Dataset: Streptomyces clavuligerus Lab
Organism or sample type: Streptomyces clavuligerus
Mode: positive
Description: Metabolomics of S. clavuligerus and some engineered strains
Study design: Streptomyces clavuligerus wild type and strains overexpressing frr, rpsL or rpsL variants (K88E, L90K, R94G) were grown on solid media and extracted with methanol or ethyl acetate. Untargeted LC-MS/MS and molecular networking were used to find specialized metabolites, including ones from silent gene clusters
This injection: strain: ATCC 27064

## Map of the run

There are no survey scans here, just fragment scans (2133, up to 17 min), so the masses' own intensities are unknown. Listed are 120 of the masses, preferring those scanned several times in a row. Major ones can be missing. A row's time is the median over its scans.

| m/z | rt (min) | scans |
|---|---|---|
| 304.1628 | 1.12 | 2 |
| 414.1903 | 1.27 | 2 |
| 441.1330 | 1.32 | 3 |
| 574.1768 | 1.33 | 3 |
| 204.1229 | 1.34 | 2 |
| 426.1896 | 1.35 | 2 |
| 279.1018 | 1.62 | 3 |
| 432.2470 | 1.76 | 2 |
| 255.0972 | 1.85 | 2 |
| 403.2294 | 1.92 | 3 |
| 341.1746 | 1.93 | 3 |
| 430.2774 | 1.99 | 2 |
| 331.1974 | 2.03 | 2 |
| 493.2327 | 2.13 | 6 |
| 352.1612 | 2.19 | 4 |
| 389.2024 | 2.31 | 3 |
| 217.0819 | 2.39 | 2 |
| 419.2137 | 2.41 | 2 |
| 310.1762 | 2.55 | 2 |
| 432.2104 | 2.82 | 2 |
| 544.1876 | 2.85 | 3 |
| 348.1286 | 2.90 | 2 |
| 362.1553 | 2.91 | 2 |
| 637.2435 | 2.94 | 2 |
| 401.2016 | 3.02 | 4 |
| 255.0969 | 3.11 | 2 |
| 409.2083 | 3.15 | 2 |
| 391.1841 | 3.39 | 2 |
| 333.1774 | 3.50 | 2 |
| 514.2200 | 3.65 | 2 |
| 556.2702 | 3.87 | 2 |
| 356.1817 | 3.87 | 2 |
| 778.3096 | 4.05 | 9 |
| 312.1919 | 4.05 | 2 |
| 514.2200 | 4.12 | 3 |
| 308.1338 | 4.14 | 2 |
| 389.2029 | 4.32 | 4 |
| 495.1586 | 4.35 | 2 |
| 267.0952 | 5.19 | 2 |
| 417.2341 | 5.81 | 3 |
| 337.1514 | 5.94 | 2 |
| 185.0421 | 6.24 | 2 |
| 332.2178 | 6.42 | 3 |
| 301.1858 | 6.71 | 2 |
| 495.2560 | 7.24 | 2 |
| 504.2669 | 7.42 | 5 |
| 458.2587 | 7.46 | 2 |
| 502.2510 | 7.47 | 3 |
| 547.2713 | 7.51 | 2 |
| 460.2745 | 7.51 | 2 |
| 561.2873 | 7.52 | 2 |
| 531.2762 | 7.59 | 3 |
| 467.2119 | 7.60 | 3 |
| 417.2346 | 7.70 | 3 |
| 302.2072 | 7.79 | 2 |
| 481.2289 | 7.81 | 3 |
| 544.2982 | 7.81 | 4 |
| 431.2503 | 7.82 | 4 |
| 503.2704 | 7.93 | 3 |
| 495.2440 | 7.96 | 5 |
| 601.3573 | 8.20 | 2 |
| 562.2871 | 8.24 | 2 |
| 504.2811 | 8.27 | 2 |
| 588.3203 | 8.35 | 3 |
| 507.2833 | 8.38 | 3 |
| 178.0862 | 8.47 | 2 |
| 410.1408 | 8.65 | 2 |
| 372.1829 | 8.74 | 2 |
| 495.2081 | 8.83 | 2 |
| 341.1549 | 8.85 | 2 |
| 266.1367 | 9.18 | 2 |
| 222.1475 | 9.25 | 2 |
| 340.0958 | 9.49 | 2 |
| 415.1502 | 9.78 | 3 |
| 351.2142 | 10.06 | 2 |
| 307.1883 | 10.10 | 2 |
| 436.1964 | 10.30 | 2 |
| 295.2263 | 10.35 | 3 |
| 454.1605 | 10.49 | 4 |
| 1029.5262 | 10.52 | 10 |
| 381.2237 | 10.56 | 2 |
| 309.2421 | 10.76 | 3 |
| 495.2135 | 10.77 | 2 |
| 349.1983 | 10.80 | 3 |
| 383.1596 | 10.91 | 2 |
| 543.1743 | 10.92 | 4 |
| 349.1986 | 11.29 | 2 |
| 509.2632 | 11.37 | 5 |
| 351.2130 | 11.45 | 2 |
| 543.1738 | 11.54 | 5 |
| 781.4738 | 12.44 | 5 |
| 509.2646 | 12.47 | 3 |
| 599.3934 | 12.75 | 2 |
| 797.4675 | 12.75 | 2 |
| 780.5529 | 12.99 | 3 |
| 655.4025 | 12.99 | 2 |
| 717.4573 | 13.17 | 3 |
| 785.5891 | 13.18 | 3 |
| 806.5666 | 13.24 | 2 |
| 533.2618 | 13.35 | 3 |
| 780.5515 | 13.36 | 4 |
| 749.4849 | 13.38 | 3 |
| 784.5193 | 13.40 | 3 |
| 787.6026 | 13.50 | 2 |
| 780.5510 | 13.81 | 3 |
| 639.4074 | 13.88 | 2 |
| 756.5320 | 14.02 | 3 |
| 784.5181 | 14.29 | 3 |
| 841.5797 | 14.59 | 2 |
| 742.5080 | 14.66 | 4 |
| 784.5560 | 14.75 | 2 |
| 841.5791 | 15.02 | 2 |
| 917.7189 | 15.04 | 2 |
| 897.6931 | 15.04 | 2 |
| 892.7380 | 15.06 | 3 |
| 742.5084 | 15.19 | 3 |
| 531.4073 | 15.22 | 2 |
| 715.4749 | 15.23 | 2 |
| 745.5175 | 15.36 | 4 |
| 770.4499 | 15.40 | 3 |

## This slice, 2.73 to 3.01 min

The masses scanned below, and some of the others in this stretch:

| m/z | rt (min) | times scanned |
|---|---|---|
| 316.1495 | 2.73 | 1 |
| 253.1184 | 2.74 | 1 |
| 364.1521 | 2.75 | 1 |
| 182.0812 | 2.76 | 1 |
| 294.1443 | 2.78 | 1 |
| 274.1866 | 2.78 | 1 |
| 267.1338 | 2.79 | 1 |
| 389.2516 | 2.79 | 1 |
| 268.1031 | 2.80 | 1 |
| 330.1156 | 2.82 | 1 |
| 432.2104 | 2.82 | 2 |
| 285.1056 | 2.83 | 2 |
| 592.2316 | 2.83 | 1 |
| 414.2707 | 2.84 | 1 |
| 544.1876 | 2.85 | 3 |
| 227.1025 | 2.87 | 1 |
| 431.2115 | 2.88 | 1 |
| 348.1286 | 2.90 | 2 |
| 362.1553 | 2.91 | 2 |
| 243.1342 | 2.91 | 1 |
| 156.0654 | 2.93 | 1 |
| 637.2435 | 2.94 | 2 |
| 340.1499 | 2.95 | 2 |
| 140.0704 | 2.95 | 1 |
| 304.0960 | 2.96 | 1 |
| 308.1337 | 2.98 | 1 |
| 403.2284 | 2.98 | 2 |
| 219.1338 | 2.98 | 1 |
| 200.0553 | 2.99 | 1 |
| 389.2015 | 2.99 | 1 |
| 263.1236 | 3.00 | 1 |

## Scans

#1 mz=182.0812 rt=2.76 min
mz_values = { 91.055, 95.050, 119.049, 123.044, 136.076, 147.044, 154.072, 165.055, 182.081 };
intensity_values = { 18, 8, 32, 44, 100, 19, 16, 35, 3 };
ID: The ion is C9H12NO3+.
Assigned peaks:
  182.081: C9H12NO3+ precursor
  165.055: C9H9O3+ (NH3 lost)
  147.044: C9H7O2+ (H2O + NH3 lost)
  136.076: C8H10NO+ (CH2O2 lost)
  123.044: C7H7O2+ (C2H5NO lost)
  119.049: C8H7O+ (CH5NO2 lost)
  95.050: C6H7O+ (C3H5NO2 lost)
  91.055: C7H7+ (C2H5NO3 lost)

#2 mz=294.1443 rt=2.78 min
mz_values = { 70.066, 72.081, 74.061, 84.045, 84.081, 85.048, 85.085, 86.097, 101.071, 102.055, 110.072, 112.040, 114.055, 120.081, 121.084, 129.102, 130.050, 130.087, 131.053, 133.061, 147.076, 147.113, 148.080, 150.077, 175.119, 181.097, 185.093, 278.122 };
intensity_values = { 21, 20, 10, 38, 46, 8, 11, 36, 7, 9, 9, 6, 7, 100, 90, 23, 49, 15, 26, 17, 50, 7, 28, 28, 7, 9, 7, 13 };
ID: Likely Phe-Gln, NC(=O)CCC(NC(=O)C(N)Cc1ccccc1)C(=O)O or a close isomer (C14H19N3O4, [M+H]+). Likely class: Carboxylic acids and derivatives.
Assigned peaks:
  185.093: C8H13N2O3+
  181.097: C9H13N2O2+
  147.113: C6H15N2O2+
  147.076: C5H11N2O3+
  133.061: C4H9N2O3+
  130.087: C6H12NO2+
  130.050: C5H8NO3+
  129.102: C6H13N2O+
  120.081: C8H10N+
  114.055: C5H8NO2+
  112.040: C5H6NO2+
  110.072: C5H8N3+
  102.055: C4H8NO2+
  101.071: C4H9N2O+
  86.097: C5H12N+
  84.081: C5H10N+
  84.045: C4H6NO+
  74.061: C3H8NO+
  72.081: C4H10N+
  70.066: C4H8N+

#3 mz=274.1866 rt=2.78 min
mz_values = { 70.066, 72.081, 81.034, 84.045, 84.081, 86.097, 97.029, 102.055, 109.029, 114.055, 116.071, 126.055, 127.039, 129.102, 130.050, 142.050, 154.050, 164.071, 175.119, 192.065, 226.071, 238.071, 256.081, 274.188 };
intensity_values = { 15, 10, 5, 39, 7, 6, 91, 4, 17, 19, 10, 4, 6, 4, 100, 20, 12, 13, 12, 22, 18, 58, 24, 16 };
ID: Unknown.

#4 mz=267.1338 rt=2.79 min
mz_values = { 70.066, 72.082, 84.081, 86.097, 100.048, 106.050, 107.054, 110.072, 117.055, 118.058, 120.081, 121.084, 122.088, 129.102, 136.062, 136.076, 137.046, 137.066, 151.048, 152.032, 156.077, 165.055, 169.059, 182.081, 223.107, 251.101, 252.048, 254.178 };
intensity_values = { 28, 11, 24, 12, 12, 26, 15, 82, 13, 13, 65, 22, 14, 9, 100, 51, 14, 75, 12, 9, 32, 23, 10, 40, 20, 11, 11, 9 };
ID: Tentative composition C13H19N2O4+.

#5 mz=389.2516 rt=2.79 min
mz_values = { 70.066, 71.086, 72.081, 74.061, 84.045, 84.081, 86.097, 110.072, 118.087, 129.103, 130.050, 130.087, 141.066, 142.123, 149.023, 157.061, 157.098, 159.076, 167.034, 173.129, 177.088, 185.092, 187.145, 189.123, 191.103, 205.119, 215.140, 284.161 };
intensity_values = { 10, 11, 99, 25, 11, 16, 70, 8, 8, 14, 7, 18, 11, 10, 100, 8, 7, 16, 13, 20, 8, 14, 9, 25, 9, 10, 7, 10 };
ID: Fragments with one fitting formula: 173.129 C8H17N2O2+, 159.076 C6H11N2O3+, 157.098 C7H13N2O2+, 157.061 C6H9N2O3+, 142.123 C8H16NO+, 141.066 C6H9N2O2+, 130.087 C6H12NO2+, 130.050 C5H8NO3+, 129.103 C6H13N2O+, 118.087 C5H12NO2+, 86.097 C5H12N+, 84.045 C4H6NO+. Often a marker: 86.097 (leucine or isoleucine immonium); isomers are possible.

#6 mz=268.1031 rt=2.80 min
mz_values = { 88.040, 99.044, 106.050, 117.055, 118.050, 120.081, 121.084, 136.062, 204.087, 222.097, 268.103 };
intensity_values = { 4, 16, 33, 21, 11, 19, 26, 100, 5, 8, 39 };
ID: Tentative composition C10H14N5O4+.
Assigned peaks:
  268.103: C10H14N5O4+ precursor
  136.062: C5H6N5+
  120.081: C8H10N+
  118.050: C4H8NO3+
  117.055: C5H9O3+
  106.050: C3H8NO3+
  99.044: C5H7O2+
  88.040: C3H6NO2+
Chance of each structure for C10H13N5O4 [M+H]+:
  Adenosine, Nc1ncnc2c1ncn2C1OC(CO)C(O)C1O: 22%
  none of these: 78%

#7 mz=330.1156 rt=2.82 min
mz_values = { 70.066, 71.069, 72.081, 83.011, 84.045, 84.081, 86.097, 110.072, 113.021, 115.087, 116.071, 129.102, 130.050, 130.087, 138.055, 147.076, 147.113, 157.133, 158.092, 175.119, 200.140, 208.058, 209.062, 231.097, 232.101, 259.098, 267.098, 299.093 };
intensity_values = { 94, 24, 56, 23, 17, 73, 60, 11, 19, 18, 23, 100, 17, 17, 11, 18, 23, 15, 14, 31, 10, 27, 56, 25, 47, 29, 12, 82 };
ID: The ion is C12H21NNaO8+. A better scan would help confirm this.

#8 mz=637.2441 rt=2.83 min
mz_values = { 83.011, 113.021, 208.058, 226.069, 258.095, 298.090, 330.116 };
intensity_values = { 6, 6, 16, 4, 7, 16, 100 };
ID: The ion is C24H42N2NaO16+. Likely class: Organooxygen compounds.
Assigned peaks:
  298.090: C11H17NNaO7+
  258.095: C9H17NNaO6+
  208.058: C8H11NNaO4+
  113.021: C3H6NaO3+
  83.011: C2H4NaO2+

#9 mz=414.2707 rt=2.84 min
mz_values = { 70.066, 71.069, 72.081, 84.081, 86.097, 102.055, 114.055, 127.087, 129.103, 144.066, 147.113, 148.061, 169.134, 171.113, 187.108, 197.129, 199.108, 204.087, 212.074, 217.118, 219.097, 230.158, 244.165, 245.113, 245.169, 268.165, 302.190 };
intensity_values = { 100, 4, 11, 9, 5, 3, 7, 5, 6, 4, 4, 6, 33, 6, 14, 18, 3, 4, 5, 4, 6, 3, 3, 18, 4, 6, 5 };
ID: Ion C19H36N5O5+, likely [M+H]+ of C19H35N5O5; structure open.
Assigned peaks:
  245.113: C10H17N2O5+
  219.097: C8H15N2O5+
  217.118: C9H17N2O4+
  197.129: C10H17N2O2+
  187.108: C8H15N2O3+
  171.113: C8H15N2O2+
  169.134: C9H17N2O+
  148.061: C5H10NO4+
  147.113: C6H15N2O2+
  129.103: C6H13N2O+
  127.087: C6H11N2O+
  114.055: C5H8NO2+
  86.097: C5H12N+
  84.081: C5H10N+
  72.081: C4H10N+
  70.066: C4H8N+

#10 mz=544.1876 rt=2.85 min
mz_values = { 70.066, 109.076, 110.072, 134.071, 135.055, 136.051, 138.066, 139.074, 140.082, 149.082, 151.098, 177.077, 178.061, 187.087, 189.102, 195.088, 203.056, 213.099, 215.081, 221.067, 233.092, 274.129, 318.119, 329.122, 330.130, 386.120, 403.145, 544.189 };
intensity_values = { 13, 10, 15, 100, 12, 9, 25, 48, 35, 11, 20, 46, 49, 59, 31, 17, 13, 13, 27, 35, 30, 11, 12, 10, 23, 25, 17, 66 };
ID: Fragments with one fitting formula: 151.098 C7H11N4+, 149.082 C7H9N4+, 140.082 C6H10N3O+, 138.066 C6H8N3O+, 134.071 C7H8N3+, 110.072 C5H8N3+, 109.076 C6H9N2+. Often a marker: 110.072 (histidine immonium); isomers are possible. Candidate ion formulas, none certain: C19H31N5NaO12+, score 0.25.

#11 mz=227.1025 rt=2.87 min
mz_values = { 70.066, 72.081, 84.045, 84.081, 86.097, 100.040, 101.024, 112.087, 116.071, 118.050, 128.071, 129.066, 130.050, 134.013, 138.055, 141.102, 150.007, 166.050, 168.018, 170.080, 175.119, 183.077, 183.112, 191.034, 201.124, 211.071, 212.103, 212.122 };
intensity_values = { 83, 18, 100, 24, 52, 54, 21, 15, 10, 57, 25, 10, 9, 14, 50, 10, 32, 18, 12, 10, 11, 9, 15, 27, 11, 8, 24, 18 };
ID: Ion C10H15N2O4+, likely [M+H]+ of C10H14N2O4; structure open. Likely class: Carboxylic acids and derivatives.
Assigned peaks:
  211.071: C9H11N2O4+ (CH4 lost)
  183.112: C9H15N2O2+ (CO2 lost)
  183.077: C8H11N2O3+ (C2H4O lost)
  166.050: C8H8NO3+ (C2H7NO lost)
  141.102: C7H13N2O+ (C3H2O3 lost)
  138.055: C7H8NO2+ (C3H7NO2 lost)
  130.050: C5H8NO3+ (C5H7NO lost)
  129.066: C5H9N2O2+ (C5H6O2 lost)
  128.071: C6H10NO2+ (C4H5NO2 lost)
  118.050: C4H8NO3+
  116.071: C5H10NO2+
  101.024: C4H5O3+
  100.040: C4H6NO2+
  86.097: C5H12N+
  84.081: C5H10N+
  84.045: C4H6NO+
  72.081: C4H10N+
  70.066: C4H8N+

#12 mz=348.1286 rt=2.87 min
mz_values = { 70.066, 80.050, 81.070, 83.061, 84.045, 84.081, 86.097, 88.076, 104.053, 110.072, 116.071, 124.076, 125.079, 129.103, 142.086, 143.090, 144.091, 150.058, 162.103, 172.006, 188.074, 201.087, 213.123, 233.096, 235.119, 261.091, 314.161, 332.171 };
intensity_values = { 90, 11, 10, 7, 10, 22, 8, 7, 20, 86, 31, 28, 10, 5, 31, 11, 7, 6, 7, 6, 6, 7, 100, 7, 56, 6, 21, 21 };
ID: Ion C14H22NO9+, likely [M+H]+ of C14H21NO9; structure open. A better scan would help confirm this.
Assigned peaks:
  235.119: C10H19O6+
  142.086: C7H12NO2+
  124.076: C7H10NO+
  116.071: C5H10NO2+
  88.076: C4H10NO+
  86.097: C5H12N+
  84.081: C5H10N+
  84.045: C4H6NO+
  81.070: C6H9+
  80.050: C5H6N+
  70.066: C4H8N+

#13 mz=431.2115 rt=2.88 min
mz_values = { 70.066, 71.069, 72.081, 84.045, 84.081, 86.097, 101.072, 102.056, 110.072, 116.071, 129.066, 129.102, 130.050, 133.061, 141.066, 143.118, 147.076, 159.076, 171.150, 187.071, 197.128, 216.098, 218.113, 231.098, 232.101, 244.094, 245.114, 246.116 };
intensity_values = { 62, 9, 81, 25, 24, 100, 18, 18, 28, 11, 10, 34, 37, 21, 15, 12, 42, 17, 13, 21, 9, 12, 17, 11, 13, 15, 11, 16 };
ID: Fragments with one fitting formula: 171.150 C9H19N2O+, 159.076 C6H11N2O3+, 147.076 C5H11N2O3+, 141.066 C6H9N2O2+, 130.050 C5H8NO3+, 129.102 C6H13N2O+, 129.066 C5H9N2O2+, 116.071 C5H10NO2+, 110.072 C5H8N3+, 102.056 C4H8NO2+, 86.097 C5H12N+, 84.081 C5H10N+, 84.045 C4H6NO+. Often a marker: 110.072 (histidine immonium), 86.097 (leucine or isoleucine immonium), 84.081 (lysine or pipecolate immonium); isomers are possible.

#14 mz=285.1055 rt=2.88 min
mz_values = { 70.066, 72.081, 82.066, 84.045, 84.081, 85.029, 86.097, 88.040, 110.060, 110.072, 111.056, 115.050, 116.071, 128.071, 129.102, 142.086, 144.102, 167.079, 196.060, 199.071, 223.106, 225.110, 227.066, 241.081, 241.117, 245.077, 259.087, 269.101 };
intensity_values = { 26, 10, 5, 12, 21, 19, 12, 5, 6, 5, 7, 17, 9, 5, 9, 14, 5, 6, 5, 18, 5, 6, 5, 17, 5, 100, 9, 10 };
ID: Ion C10H18N2NaO6+, likely [M+Na]+ of C10H18N2O6; structure open. Likely class: Carboxylic acids and derivatives. A better scan would help confirm this.
Assigned peaks:
  241.117: C9H18N2NaO4+ (CO2 lost)
  223.106: C9H16N2NaO3+ (CH2O3 lost)
  199.071: C8H11N2O4+
  196.060: C9H10NO4+
  167.079: C6H12N2NaO2+
  144.102: C7H14NO2+
  142.086: C7H12NO2+
  129.102: C6H13N2O+
  128.071: C6H10NO2+
  116.071: C5H10NO2+
  115.050: C4H7N2O2+
  111.056: C5H7N2O+
  110.060: C6H8NO+
  88.040: C3H6NO2+
  86.097: C5H12N+
  85.029: C4H5O2+
  84.081: C5H10N+
  84.045: C4H6NO+
  82.066: C5H8N+
  72.081: C4H10N+
  70.066: C4H8N+

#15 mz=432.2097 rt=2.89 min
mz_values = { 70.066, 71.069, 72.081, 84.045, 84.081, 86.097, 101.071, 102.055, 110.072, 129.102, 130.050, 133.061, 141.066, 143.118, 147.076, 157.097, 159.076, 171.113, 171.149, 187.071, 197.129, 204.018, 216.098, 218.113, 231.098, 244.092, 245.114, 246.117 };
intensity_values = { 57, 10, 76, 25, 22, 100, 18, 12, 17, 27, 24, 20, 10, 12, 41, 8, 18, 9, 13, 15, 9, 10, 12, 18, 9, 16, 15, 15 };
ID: Fragments with one fitting formula: 171.113 C8H15N2O2+, 159.076 C6H11N2O3+, 157.097 C7H13N2O2+, 147.076 C5H11N2O3+, 143.118 C7H15N2O+, 141.066 C6H9N2O2+, 130.050 C5H8NO3+, 129.102 C6H13N2O+, 110.072 C5H8N3+, 102.055 C4H8NO2+, 101.071 C4H9N2O+, 86.097 C5H12N+, 84.081 C5H10N+, 84.045 C4H6NO+. Often a marker: 110.072 (histidine immonium), 86.097 (leucine or isoleucine immonium), 84.081 (lysine or pipecolate immonium); isomers are possible.

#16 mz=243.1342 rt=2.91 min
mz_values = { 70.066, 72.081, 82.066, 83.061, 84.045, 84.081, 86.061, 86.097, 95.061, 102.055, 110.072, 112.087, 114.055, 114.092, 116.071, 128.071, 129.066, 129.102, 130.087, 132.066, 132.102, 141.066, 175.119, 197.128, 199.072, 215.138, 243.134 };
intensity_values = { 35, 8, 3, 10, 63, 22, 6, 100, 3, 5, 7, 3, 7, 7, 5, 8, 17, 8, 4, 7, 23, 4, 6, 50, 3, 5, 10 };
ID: The ion is C11H19N2O4+. Likely class: Carboxylic acids and derivatives.
Assigned peaks:
  243.134: C11H19N2O4+ precursor
  197.128: C10H17N2O2+ (CH2O2 lost)
  132.102: C6H14NO2+
  132.066: C5H10NO3+
  129.102: C6H13N2O+
  129.066: C5H9N2O2+
  128.071: C6H10NO2+
  116.071: C5H10NO2+
  114.092: C6H12NO+
  114.055: C5H8NO2+
  102.055: C4H8NO2+
  86.097: C5H12N+
  86.061: C4H8NO+
  84.081: C5H10N+
  84.045: C4H6NO+
  83.061: C4H7N2+
  72.081: C4H10N+
  70.066: C4H8N+

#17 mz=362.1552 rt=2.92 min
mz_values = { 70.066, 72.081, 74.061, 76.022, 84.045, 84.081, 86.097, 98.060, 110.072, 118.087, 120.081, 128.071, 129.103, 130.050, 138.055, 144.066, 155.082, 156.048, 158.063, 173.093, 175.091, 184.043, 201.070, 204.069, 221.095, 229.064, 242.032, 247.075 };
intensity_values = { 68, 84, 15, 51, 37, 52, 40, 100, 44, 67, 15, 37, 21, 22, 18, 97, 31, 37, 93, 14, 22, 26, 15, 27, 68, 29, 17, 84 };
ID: Fragments with one fitting formula: 155.082 C7H11N2O2+, 144.066 C6H10NO3+, 138.055 C7H8NO2+, 130.050 C5H8NO3+, 129.103 C6H13N2O+, 128.071 C6H10NO2+, 120.081 C8H10N+, 118.087 C5H12NO2+, 110.072 C5H8N3+, 98.060 C5H8NO+, 86.097 C5H12N+, 84.081 C5H10N+, 84.045 C4H6NO+, 74.061 C3H8NO+. Often a marker: 110.072 (histidine immonium), 86.097 (leucine or isoleucine immonium), 84.081 (lysine or pipecolate immonium); isomers are possible.

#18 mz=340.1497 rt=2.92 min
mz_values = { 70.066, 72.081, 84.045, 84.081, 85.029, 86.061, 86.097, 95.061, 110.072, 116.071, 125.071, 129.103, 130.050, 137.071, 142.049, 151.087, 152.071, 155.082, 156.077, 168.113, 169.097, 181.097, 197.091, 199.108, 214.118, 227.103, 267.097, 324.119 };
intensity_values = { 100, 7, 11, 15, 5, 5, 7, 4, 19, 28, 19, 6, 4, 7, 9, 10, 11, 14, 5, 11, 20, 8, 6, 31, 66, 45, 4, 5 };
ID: Tentative composition C15H22N3O6+.
Assigned peaks:
  324.119: C14H18N3O6+ (CH4 lost)
  227.103: C10H15N2O4+
  214.118: C9H16N3O3+
  199.108: C9H15N2O3+
  181.097: C9H13N2O2+
  169.097: C8H13N2O2+
  168.113: C8H14N3O+
  156.077: C6H10N3O2+
  155.082: C7H11N2O2+
  152.071: C8H10NO2+
  151.087: C8H11N2O+
  142.049: C6H8NO3+
  137.071: C7H9N2O+
  130.050: C5H8NO3+
  129.103: C6H13N2O+
  125.071: C6H9N2O+
  116.071: C5H10NO2+
  110.072: C5H8N3+
  86.097: C5H12N+
  86.061: C4H8NO+
  85.029: C4H5O2+
  84.081: C5H10N+
  84.045: C4H6NO+
  72.081: C4H10N+
  70.066: C4H8N+

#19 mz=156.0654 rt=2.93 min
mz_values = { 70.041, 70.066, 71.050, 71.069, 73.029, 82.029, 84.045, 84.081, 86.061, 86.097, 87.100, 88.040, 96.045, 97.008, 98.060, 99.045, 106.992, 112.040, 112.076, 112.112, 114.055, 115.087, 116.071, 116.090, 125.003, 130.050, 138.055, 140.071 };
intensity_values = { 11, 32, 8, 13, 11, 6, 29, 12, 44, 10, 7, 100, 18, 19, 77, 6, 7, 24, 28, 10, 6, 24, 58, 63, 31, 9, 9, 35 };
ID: The ion is C7H10NO3+.
Assigned peaks:
  138.055: C7H8NO2+ (H2O lost)
  130.050: C5H8NO3+ (C2H2 lost)
  114.055: C5H8NO2+ (C2H2O lost)
  112.076: C6H10NO+ (CO2 lost)
  112.040: C5H6NO2+ (C2H4O lost)
  99.045: C5H7O2+ (C2H3NO lost)
  98.060: C5H8NO+ (C2H2O2 lost)
  96.045: C5H6NO+ (C2H4O2 lost)
  88.040: C3H6NO2+ (C4H4O lost)
  86.061: C4H8NO+ (C3H2O2 lost)
  84.081: C5H10N+ (C2O3 lost)
  84.045: C4H6NO+ (C3H4O2 lost)
  82.029: C4H4NO+ (C3H6O2 lost)
  73.029: C3H5O2+ (C4H5NO lost)
  71.050: C4H7O+ (C3H3NO2 lost)
  70.066: C4H8N+ (C3H2O3 lost)

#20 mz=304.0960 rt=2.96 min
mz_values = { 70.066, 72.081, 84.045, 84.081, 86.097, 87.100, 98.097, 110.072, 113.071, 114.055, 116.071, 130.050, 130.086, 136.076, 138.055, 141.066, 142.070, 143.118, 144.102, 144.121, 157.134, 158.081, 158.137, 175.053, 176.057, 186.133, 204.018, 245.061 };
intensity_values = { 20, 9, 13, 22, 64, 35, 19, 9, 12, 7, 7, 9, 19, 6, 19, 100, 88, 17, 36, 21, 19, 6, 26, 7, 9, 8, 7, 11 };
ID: Fragments with one fitting formula: 158.081 C7H12NO3+, 157.134 C8H17N2O+, 144.102 C7H14NO2+, 143.118 C7H15N2O+, 141.066 C6H9N2O2+, 138.055 C7H8NO2+, 136.076 C8H10NO+, 130.086 C6H12NO2+, 130.050 C5H8NO3+, 116.071 C5H10NO2+, 114.055 C5H8NO2+, 113.071 C5H9N2O+, 110.072 C5H8N3+, 98.097 C6H12N+, 86.097 C5H12N+, 84.081 C5H10N+, 84.045 C4H6NO+. Often a marker: 86.097 (leucine or isoleucine immonium), 84.081 (lysine or pipecolate immonium); isomers are possible.

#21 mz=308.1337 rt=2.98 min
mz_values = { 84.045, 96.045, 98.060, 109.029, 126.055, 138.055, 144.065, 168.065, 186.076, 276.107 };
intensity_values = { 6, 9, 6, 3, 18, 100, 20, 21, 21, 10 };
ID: [M+H]+ of C12H21NO8; a weak lead is COC1OC(CO)C(O)C(OC(C)C(=O)O)C1NC(C)=O or something close to it.
Assigned peaks:
  276.107: C11H18NO7+ (CH4O lost)
  186.076: C8H12NO4+
  168.065: C8H10NO3+
  144.065: C6H10NO3+
  138.055: C7H8NO2+
  126.055: C6H8NO2+
  98.060: C5H8NO+
  96.045: C5H6NO+
  84.045: C4H6NO+
Chance of each structure for C12H21NO8 [M+H]+:
  COC1OC(CO)C(O)C(OC(C)C(=O)O)C1NC(C)=O: 37%
  none of these: 63%

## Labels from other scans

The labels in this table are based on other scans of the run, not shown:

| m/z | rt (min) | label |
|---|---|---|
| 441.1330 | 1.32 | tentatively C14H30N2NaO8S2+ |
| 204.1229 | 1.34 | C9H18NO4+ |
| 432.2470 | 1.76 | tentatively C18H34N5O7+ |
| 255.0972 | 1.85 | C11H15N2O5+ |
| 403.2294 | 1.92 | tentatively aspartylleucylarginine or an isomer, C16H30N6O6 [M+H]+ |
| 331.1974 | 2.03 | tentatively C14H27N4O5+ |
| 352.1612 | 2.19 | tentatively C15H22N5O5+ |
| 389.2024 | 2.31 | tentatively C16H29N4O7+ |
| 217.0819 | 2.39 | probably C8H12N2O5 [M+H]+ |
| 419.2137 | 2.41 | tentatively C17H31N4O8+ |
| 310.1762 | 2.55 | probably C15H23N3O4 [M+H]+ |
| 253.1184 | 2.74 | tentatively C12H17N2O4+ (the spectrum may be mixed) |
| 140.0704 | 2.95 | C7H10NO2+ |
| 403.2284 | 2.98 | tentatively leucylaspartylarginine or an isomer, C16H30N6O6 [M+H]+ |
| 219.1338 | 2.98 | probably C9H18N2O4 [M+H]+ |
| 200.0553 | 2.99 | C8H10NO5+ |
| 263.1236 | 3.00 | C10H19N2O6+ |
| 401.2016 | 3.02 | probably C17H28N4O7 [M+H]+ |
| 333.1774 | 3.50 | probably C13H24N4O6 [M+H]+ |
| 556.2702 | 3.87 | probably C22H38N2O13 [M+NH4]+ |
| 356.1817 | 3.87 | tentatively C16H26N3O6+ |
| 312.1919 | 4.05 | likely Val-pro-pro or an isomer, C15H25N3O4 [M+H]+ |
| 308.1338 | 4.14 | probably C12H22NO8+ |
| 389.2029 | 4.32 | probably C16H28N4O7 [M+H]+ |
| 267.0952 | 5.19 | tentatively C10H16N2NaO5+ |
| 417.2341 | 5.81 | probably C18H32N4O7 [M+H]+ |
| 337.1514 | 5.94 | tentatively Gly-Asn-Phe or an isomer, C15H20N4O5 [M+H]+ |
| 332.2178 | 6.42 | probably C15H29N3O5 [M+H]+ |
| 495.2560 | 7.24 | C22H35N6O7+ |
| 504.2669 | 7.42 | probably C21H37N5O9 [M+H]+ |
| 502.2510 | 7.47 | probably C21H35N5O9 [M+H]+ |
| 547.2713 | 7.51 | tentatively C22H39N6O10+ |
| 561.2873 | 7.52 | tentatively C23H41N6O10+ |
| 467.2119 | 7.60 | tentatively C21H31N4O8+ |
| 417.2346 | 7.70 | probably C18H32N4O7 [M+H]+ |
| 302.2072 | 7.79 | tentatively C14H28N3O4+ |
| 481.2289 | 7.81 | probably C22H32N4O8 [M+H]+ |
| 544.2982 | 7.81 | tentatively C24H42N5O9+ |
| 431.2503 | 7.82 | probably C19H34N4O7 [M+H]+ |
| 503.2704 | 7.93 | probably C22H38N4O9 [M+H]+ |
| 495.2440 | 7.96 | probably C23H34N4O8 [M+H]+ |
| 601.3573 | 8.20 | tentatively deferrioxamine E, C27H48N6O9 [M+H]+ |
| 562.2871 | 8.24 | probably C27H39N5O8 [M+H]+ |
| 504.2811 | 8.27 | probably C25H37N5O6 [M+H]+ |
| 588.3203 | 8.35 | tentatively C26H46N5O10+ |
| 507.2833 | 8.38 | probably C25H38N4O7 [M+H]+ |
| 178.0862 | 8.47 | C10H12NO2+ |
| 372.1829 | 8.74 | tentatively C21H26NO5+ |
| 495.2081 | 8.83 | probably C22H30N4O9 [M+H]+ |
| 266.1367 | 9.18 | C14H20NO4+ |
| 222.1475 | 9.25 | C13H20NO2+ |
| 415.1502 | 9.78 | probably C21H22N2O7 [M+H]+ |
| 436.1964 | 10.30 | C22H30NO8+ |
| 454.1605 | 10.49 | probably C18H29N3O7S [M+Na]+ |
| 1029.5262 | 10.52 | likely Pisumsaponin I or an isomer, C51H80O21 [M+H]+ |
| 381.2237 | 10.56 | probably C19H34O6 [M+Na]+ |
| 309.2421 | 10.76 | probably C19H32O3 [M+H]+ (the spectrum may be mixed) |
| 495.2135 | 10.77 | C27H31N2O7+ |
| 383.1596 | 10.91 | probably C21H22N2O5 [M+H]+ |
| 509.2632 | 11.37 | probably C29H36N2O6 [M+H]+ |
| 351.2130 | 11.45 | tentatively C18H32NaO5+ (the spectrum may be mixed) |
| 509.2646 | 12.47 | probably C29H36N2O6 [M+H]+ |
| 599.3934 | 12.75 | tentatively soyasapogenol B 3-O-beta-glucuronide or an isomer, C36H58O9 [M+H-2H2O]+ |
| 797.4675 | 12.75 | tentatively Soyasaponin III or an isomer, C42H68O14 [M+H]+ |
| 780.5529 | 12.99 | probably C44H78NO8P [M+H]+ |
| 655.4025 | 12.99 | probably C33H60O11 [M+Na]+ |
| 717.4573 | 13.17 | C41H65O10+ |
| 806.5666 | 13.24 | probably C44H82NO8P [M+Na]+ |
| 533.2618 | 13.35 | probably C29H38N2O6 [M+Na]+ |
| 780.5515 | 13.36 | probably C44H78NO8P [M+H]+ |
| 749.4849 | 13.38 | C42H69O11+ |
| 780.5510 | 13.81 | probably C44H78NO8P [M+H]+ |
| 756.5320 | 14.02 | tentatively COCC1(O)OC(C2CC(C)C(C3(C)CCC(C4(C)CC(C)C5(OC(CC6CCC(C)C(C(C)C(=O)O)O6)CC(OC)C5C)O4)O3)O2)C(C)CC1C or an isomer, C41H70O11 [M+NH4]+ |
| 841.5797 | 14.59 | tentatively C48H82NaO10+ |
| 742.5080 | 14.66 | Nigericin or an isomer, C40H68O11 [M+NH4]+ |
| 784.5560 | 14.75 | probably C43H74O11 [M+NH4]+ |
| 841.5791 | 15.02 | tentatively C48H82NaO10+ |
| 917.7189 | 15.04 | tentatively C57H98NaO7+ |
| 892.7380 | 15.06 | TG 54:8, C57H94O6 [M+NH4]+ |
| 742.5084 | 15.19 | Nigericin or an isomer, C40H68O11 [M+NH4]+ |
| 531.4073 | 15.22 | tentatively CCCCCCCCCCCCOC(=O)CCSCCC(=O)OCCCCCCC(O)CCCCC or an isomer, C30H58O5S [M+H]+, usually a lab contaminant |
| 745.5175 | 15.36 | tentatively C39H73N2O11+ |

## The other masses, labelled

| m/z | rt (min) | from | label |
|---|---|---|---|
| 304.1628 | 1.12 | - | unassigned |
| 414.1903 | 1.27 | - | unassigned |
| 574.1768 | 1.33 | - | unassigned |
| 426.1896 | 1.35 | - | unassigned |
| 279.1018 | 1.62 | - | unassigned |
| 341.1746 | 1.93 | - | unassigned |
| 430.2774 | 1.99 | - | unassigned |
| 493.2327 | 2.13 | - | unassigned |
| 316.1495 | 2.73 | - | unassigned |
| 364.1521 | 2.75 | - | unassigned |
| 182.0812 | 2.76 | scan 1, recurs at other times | C9H12NO3+ (perhaps background, or a peak's tail) |
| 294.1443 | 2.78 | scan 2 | likely Phe-Gln or an isomer, C14H19N3O4 [M+H]+ |
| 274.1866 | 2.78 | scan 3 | unassigned |
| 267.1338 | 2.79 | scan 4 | tentatively C13H19N2O4+ |
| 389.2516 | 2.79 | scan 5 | unassigned |
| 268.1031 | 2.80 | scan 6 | tentatively C10H14N5O4+ |
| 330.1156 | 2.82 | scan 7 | probably C12H21NNaO8+ |
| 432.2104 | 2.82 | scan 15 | unassigned |
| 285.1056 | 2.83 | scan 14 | probably C10H18N2O6 [M+Na]+ |
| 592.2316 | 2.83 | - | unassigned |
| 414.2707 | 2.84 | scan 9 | probably C19H35N5O5 [M+H]+ |
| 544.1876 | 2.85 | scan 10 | unassigned |
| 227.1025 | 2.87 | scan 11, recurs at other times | probably C10H14N2O4 [M+H]+ (perhaps background, or a peak's tail) |
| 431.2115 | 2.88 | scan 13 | unassigned |
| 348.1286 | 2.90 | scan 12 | probably C14H21NO9 [M+H]+ |
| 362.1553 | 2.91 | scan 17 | unassigned |
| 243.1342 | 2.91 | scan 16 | C11H19N2O4+ |
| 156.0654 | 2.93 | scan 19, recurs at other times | C7H10NO3+ (perhaps background, or a peak's tail) |
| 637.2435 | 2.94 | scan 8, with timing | probably [2M+Na]+ of the molecule that gives 308.1337 (tentatively COC1OC(CO)C(O)C(OC(C)C(=O)O)C1NC(C)=O or an isomer) |
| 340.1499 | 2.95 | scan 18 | tentatively C15H22N3O6+ |
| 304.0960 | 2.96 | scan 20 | unassigned |
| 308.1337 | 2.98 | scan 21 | tentatively COC1OC(CO)C(O)C(OC(C)C(=O)O)C1NC(C)=O or an isomer, C12H21NO8 [M+H]+ |
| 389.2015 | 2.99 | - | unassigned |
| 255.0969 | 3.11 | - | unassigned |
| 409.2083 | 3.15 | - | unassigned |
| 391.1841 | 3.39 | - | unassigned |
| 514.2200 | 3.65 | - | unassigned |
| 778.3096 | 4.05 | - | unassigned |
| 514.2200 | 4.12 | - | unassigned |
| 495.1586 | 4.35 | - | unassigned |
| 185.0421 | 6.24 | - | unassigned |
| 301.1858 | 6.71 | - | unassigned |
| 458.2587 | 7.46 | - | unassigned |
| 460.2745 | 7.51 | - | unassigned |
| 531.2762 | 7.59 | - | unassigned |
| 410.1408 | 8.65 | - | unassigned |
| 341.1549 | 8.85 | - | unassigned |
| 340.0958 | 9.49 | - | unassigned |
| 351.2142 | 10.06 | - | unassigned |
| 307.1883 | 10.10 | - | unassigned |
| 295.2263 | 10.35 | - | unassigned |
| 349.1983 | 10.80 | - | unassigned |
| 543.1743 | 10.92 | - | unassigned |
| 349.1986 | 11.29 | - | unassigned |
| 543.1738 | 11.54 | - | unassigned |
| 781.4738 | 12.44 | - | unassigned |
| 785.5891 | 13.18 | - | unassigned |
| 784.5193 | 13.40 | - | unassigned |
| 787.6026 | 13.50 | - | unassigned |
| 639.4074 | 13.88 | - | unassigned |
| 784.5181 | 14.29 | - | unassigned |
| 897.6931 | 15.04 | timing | probably [M+Na]+ of the molecule that gives 892.7380 (TG 54:8) |
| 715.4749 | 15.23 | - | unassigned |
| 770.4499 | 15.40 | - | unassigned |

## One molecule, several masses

- At 2.98 min, 2 masses probably come from one molecule, tentatively COC1OC(CO)C(O)C(OC(C)C(=O)O)C1NC(C)=O or an isomer (C12H21NO8): 308.1337 [M+H]+ and 637.2435 [2M+Na]+.
- At 15.06 min, 2 masses probably come from one molecule, TG 54:8 (C57H94O6): 892.7380 [M+NH4]+ and 897.6931 [M+Na]+.